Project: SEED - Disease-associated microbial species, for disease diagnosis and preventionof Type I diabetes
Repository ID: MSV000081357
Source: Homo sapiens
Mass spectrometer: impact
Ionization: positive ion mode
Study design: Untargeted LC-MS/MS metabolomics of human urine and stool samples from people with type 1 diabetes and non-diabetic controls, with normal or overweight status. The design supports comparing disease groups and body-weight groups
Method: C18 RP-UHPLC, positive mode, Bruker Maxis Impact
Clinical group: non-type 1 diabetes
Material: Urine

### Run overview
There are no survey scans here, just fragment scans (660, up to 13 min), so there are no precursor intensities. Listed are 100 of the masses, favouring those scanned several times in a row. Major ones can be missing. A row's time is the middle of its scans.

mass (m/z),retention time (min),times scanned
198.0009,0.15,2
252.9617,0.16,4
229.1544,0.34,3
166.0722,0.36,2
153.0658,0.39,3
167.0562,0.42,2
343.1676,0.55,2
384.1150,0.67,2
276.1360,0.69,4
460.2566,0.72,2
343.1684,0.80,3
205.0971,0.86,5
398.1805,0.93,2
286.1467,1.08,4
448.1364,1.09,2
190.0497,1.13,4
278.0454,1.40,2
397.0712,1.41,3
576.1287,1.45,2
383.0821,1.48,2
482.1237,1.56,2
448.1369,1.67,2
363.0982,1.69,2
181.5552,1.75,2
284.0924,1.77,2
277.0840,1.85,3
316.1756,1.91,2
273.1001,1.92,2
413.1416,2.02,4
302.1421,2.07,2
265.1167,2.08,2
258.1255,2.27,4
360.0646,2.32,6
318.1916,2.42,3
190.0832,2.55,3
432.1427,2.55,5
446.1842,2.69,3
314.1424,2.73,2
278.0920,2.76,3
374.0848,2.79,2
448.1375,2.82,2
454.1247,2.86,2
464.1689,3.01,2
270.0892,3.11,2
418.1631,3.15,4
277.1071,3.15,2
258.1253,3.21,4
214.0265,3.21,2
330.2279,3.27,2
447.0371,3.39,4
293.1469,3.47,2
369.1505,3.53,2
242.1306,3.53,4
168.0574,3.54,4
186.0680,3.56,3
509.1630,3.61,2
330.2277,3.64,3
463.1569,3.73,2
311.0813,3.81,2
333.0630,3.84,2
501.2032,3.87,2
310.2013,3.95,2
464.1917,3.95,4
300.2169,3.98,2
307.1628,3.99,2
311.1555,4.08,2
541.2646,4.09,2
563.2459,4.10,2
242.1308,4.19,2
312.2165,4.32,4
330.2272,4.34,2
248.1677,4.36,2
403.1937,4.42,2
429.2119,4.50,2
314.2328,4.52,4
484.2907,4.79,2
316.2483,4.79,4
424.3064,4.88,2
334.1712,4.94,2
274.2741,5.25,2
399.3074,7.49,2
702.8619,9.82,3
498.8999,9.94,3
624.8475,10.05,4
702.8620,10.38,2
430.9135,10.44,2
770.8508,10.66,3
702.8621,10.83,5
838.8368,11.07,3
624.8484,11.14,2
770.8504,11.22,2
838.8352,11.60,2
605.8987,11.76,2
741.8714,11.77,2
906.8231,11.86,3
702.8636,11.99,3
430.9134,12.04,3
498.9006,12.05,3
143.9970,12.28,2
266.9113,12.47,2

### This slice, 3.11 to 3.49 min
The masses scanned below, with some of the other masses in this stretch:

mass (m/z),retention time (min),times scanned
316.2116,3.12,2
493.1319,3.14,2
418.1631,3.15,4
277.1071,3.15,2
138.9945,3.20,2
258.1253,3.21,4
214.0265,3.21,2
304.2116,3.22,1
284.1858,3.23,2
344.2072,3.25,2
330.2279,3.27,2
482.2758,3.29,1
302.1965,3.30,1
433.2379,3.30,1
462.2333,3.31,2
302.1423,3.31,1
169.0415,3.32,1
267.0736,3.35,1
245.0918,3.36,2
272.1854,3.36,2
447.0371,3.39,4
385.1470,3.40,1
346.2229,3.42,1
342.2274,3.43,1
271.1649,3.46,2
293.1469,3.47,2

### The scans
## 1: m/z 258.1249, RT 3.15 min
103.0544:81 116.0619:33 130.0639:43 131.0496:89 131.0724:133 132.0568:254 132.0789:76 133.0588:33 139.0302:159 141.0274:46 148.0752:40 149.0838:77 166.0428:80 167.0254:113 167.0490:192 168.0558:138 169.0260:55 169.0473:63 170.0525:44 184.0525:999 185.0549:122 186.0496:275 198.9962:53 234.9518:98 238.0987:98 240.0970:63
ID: Likely formula C13H20ClNO2 ([M+H]+, ion C13H21ClNO2+).
Assigned peaks: m/z 103.0544 C8H7+; m/z 131.0496 C9H7O+; m/z 131.0724 C9H9N+•; m/z 132.0568 C6H11ClN+; m/z 139.0302 C8H8Cl+; m/z 167.0490 C9H10ClN+•; m/z 184.0525 C9H11ClNO+
Ranked candidates for C13H20ClNO2 [M+H]+: 0.10 CC(NC(C)(C)C)C(O)c1ccc(O)c(Cl)c1; 0.90 something else

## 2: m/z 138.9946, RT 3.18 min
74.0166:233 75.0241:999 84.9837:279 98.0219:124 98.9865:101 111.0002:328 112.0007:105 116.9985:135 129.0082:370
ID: Best ion formula, uncertain: C7H4ClO+. This spectrum alone may not be enough to confirm it.

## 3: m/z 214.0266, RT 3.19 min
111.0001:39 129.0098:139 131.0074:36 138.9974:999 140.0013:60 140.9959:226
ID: The ion is C9H9ClNO3+. Some main peaks are unassigned, so the spectrum may be mixed.

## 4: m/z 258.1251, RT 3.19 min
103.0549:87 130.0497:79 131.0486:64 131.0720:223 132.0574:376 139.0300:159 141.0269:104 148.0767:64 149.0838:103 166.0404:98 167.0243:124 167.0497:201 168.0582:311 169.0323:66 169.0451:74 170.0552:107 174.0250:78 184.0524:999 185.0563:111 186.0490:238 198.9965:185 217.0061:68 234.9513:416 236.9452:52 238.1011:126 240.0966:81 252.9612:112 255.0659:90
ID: Best ion formula, uncertain: C13H21ClNO2+.
Assigned peaks: m/z 103.0549 C8H7+; m/z 131.0486 C9H7O+; m/z 132.0574 C6H11ClN+; m/z 139.0300 C8H8Cl+; m/z 149.0838 C9H11NO+•; m/z 167.0497 C9H10ClN+•; m/z 168.0582 C9H11ClN+; m/z 184.0524 C9H11ClNO+
Ranked candidates for C13H20ClNO2 [M+H]+: 0.06 CC(NC(C)(C)C)C(O)c1cccc(Cl)c1O (in silico); 0.04 CC(NC(C)(C)C)C(O)c1cc(Cl)ccc1O (in silico); 0.90 something else

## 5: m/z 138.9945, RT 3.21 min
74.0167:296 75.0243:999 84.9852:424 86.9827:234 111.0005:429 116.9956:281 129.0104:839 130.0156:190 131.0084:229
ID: Best ion formula, uncertain: C7H4ClO+. This spectrum alone may not be enough to confirm it.

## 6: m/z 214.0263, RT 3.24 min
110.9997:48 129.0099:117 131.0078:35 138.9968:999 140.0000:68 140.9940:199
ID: The ion is C9H9ClNO3+. Some main peaks are unassigned, so the spectrum may be mixed.

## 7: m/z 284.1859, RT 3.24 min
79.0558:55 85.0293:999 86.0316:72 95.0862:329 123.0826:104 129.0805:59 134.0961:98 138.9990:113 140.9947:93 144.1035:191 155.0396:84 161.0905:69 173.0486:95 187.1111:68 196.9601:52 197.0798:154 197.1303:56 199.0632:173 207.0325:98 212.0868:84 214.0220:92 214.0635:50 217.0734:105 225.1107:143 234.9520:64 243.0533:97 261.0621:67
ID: The ion is C15H26NO4+.
Assigned peaks: m/z 85.0293 C4H5O2+; m/z 95.0862 C7H11+; m/z 134.0961 C9H12N+; m/z 187.1111 C13H15O+

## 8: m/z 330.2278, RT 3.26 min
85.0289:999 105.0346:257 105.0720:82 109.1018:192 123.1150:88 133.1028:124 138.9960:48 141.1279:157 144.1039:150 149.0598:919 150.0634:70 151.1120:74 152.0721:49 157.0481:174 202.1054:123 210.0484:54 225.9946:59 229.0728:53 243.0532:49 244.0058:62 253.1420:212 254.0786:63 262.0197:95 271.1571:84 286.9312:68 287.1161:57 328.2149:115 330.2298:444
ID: The ion is C17H32NO5+. Class: Fatty Acyls.
Assigned peaks: m/z 85.0289 C4H5O2+; m/z 109.1018 C8H13+; m/z 141.1279 C9H17O+; m/z 149.0598 C9H9O2+; m/z 151.1120 C10H15O+; m/z 330.2298 precursor

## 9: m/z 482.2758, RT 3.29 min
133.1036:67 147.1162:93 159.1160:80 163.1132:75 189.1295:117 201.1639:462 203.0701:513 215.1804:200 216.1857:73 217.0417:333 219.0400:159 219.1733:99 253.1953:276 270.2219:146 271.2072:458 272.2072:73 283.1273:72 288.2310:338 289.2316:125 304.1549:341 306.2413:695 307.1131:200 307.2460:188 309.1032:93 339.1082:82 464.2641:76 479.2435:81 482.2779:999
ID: Likely formula C25H39NO8 ([M+H]+, ion C25H40NO8+).
Assigned peaks: m/z 147.1162 C11H15+; m/z 159.1160 C12H15+; m/z 201.1639 C15H21+; m/z 203.0701 C12H11O3+; m/z 215.1804 C16H23+; m/z 253.1953 C19H25+; m/z 270.2219 C19H28N+; m/z 304.1549 C17H22NO4+; m/z 339.1082 C16H19O8+; m/z 464.2641 C25H38NO7+; m/z 482.2779 precursor

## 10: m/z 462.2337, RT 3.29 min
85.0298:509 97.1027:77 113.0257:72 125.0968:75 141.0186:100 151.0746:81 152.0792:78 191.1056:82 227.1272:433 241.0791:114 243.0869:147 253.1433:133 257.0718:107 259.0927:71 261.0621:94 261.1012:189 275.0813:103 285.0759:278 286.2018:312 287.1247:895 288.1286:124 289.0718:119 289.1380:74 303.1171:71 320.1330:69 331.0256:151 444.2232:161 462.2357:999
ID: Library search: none. No formula scored well. Mass differences fit H2O to 444.2232, C6H8O6 to 286.2018. Fragments with one fitting formula: 141.0186 C6H5O4+.

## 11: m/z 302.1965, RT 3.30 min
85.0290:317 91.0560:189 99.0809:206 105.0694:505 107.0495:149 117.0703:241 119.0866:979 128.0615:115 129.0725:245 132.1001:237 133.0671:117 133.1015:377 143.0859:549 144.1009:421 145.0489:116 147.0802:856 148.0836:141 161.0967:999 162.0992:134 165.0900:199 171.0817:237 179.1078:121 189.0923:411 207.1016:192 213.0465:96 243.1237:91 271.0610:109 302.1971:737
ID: The ion is C15H28NO5+.
Assigned peaks: m/z 85.0290 C4H5O2+; m/z 99.0809 C6H11O+; m/z 105.0694 C8H9+; m/z 107.0495 C7H7O+; m/z 117.0703 C9H9+; m/z 119.0866 C9H11+; m/z 128.0615 C10H8+•; m/z 133.1015 C10H13+; m/z 143.0859 C11H11+; m/z 145.0489 C6H9O4+; m/z 147.0802 C10H11O+; m/z 161.0967 C11H13O+; m/z 207.1016 C12H15O3+; m/z 243.1237 C12H19O5+; m/z 302.1971 precursor

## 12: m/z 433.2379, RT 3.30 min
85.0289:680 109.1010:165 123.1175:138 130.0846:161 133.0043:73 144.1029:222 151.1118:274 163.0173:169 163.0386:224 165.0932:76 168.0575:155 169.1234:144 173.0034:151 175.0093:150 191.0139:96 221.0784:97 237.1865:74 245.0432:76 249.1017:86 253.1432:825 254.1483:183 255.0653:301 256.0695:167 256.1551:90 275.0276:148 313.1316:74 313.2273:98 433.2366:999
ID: Best ion formula, uncertain: C20H37N2O6S+. This scan alone may not settle the call.
Assigned peaks: m/z 85.0289 C4H5O2+; m/z 109.1010 C8H13+; m/z 123.1175 C9H15+; m/z 144.1029 C7H14NO2+; m/z 151.1118 C10H15O+; m/z 163.0386 C9H7O3+; m/z 168.0575 C12H8O+•; m/z 175.0093 C9H5NOS+•; m/z 253.1432 C14H21O4+; m/z 255.0653 C7H15N2O6S+; m/z 256.1551 C13H22NO4+; m/z 433.2366 precursor

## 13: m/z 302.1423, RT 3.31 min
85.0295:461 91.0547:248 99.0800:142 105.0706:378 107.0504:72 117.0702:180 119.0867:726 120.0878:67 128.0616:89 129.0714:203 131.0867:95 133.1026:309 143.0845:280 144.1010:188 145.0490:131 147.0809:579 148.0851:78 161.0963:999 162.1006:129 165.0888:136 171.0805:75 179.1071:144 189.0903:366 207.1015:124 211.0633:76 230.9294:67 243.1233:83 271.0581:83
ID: Best ion formula, uncertain: C14H24NO4S+.
Assigned peaks: m/z 91.0547 C7H7+; m/z 99.0800 C6H11O+; m/z 105.0706 C8H9+; m/z 117.0702 C9H9+; m/z 145.0490 C6H9O4+; m/z 147.0809 C10H11O+; m/z 161.0963 C11H13O+; m/z 171.0805 C12H11O+; m/z 179.1071 C11H15O2+; m/z 189.0903 C12H13O2+; m/z 207.1015 C12H15O3+

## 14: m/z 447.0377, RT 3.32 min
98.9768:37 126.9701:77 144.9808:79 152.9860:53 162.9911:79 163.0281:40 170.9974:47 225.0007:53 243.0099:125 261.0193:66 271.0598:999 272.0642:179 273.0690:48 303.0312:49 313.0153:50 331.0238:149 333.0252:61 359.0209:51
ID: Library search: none. Ranked ion formulas (unconfirmed): C19H10F3N4O4S+, score 0.12.

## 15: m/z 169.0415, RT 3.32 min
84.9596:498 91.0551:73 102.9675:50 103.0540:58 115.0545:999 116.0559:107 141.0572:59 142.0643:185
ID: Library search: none. No formula scored well. Fragments with one fitting formula: 103.0540 C8H7+.

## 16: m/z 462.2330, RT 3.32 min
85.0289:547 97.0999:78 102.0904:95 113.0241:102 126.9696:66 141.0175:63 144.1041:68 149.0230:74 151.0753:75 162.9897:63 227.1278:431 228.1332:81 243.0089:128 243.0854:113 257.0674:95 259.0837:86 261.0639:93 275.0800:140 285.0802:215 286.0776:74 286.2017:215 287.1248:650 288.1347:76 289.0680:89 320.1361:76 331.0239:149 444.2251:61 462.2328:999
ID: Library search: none. No formula scored well. Mass differences fit C6H8O6 to 286.2017. Fragments with one fitting formula: 85.0289 C4H5O2+.

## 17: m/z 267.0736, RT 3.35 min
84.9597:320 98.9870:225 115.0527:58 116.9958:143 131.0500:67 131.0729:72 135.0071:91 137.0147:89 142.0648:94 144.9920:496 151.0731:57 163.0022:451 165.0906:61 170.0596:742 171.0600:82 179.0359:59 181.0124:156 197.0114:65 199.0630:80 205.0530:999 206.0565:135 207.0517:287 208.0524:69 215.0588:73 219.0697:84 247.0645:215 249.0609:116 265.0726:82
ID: The ion is C13H12N2NaO3+. This scan alone may not settle the call. Some main peaks are unassigned, so the spectrum may be mixed.

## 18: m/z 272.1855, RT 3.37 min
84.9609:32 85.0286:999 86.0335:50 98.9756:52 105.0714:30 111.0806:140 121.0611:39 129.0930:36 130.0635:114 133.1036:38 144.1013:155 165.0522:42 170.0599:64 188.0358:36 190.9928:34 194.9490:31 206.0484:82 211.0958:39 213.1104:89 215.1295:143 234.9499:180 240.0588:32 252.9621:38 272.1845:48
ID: Likely formula C14H25NO4 ([M+H]+, ion C14H26NO4+).
Assigned peaks: m/z 85.0286 C4H5O2+; m/z 111.0806 C7H11O+; m/z 144.1013 C7H14NO2+; m/z 272.1845 precursor

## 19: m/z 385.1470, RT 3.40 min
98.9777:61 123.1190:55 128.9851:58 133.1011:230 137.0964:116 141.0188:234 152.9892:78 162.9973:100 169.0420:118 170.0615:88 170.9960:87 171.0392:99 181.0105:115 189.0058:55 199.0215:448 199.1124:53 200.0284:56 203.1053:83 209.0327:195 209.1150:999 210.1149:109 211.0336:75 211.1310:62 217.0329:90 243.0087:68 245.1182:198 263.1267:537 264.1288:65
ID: The ion is C16H26NaO9+.
Assigned peaks: m/z 133.1011 C10H13+; m/z 137.0964 C9H13O+; m/z 141.0188 C6H5O4+; m/z 181.0105 C6H6NaO5+; m/z 199.0215 C6H8NaO6+; m/z 199.1124 C14H15O+; m/z 203.1053 C11H16NaO2+; m/z 209.1150 C10H18NaO3+; m/z 211.1310 C10H20NaO3+; m/z 217.0329 C6H10NaO7+; m/z 245.1182 C15H17O3+

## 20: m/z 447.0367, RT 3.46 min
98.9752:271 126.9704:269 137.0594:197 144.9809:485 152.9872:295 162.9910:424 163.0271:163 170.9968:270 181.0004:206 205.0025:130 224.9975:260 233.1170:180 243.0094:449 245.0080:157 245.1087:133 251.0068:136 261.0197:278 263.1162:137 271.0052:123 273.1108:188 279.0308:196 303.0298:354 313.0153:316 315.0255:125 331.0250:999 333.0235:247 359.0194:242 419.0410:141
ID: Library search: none. No formula scored well. Mass differences fit CO to 419.0410, C6H8O6 to 271.0052.

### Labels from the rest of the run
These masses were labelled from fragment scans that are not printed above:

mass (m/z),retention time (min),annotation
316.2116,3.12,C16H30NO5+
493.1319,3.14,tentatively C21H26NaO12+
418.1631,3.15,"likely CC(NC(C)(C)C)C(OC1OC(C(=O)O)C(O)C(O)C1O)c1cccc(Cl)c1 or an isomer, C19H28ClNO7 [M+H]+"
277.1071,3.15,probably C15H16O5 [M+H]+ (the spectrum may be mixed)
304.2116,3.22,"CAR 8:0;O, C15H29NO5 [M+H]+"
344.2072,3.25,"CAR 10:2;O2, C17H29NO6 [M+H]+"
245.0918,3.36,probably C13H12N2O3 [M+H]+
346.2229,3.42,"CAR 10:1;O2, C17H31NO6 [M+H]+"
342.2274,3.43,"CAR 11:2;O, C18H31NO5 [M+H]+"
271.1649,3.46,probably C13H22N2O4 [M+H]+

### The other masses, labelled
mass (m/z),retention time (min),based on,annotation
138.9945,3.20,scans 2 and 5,tentatively C7H4ClO+
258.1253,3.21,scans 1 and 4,probably C13H20ClNO2 [M+H]+
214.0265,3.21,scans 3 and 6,probably C9H9ClNO3+ (the spectrum may be mixed)
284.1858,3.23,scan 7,C15H26NO4+
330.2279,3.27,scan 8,C17H32NO5+
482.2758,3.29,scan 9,probably C25H39NO8 [M+H]+
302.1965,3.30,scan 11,C15H28NO5+
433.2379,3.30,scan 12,tentatively C20H37N2O6S+
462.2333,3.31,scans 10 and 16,unlabelled
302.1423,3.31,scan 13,tentatively C14H24NO4S+
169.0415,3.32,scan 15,unlabelled
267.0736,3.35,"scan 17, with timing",probably [M+Na]+ of the molecule that gives 245.0918 (C13H12N2O3)
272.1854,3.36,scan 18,probably C14H25NO4 [M+H]+
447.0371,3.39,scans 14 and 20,unlabelled
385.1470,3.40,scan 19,C16H26NaO9+
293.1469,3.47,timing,probably [M+Na]+ of the molecule that gives 271.1649 (C13H22N2O4)

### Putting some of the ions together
- At 3.36 min, 2 masses probably come from one molecule, C13H12N2O3: 245.0918 [M+H]+ and 267.0736 [M+Na]+.
- At 3.46 min, 2 masses probably come from one molecule, C13H22N2O4: 271.1649 [M+H]+ and 293.1469 [M+Na]+.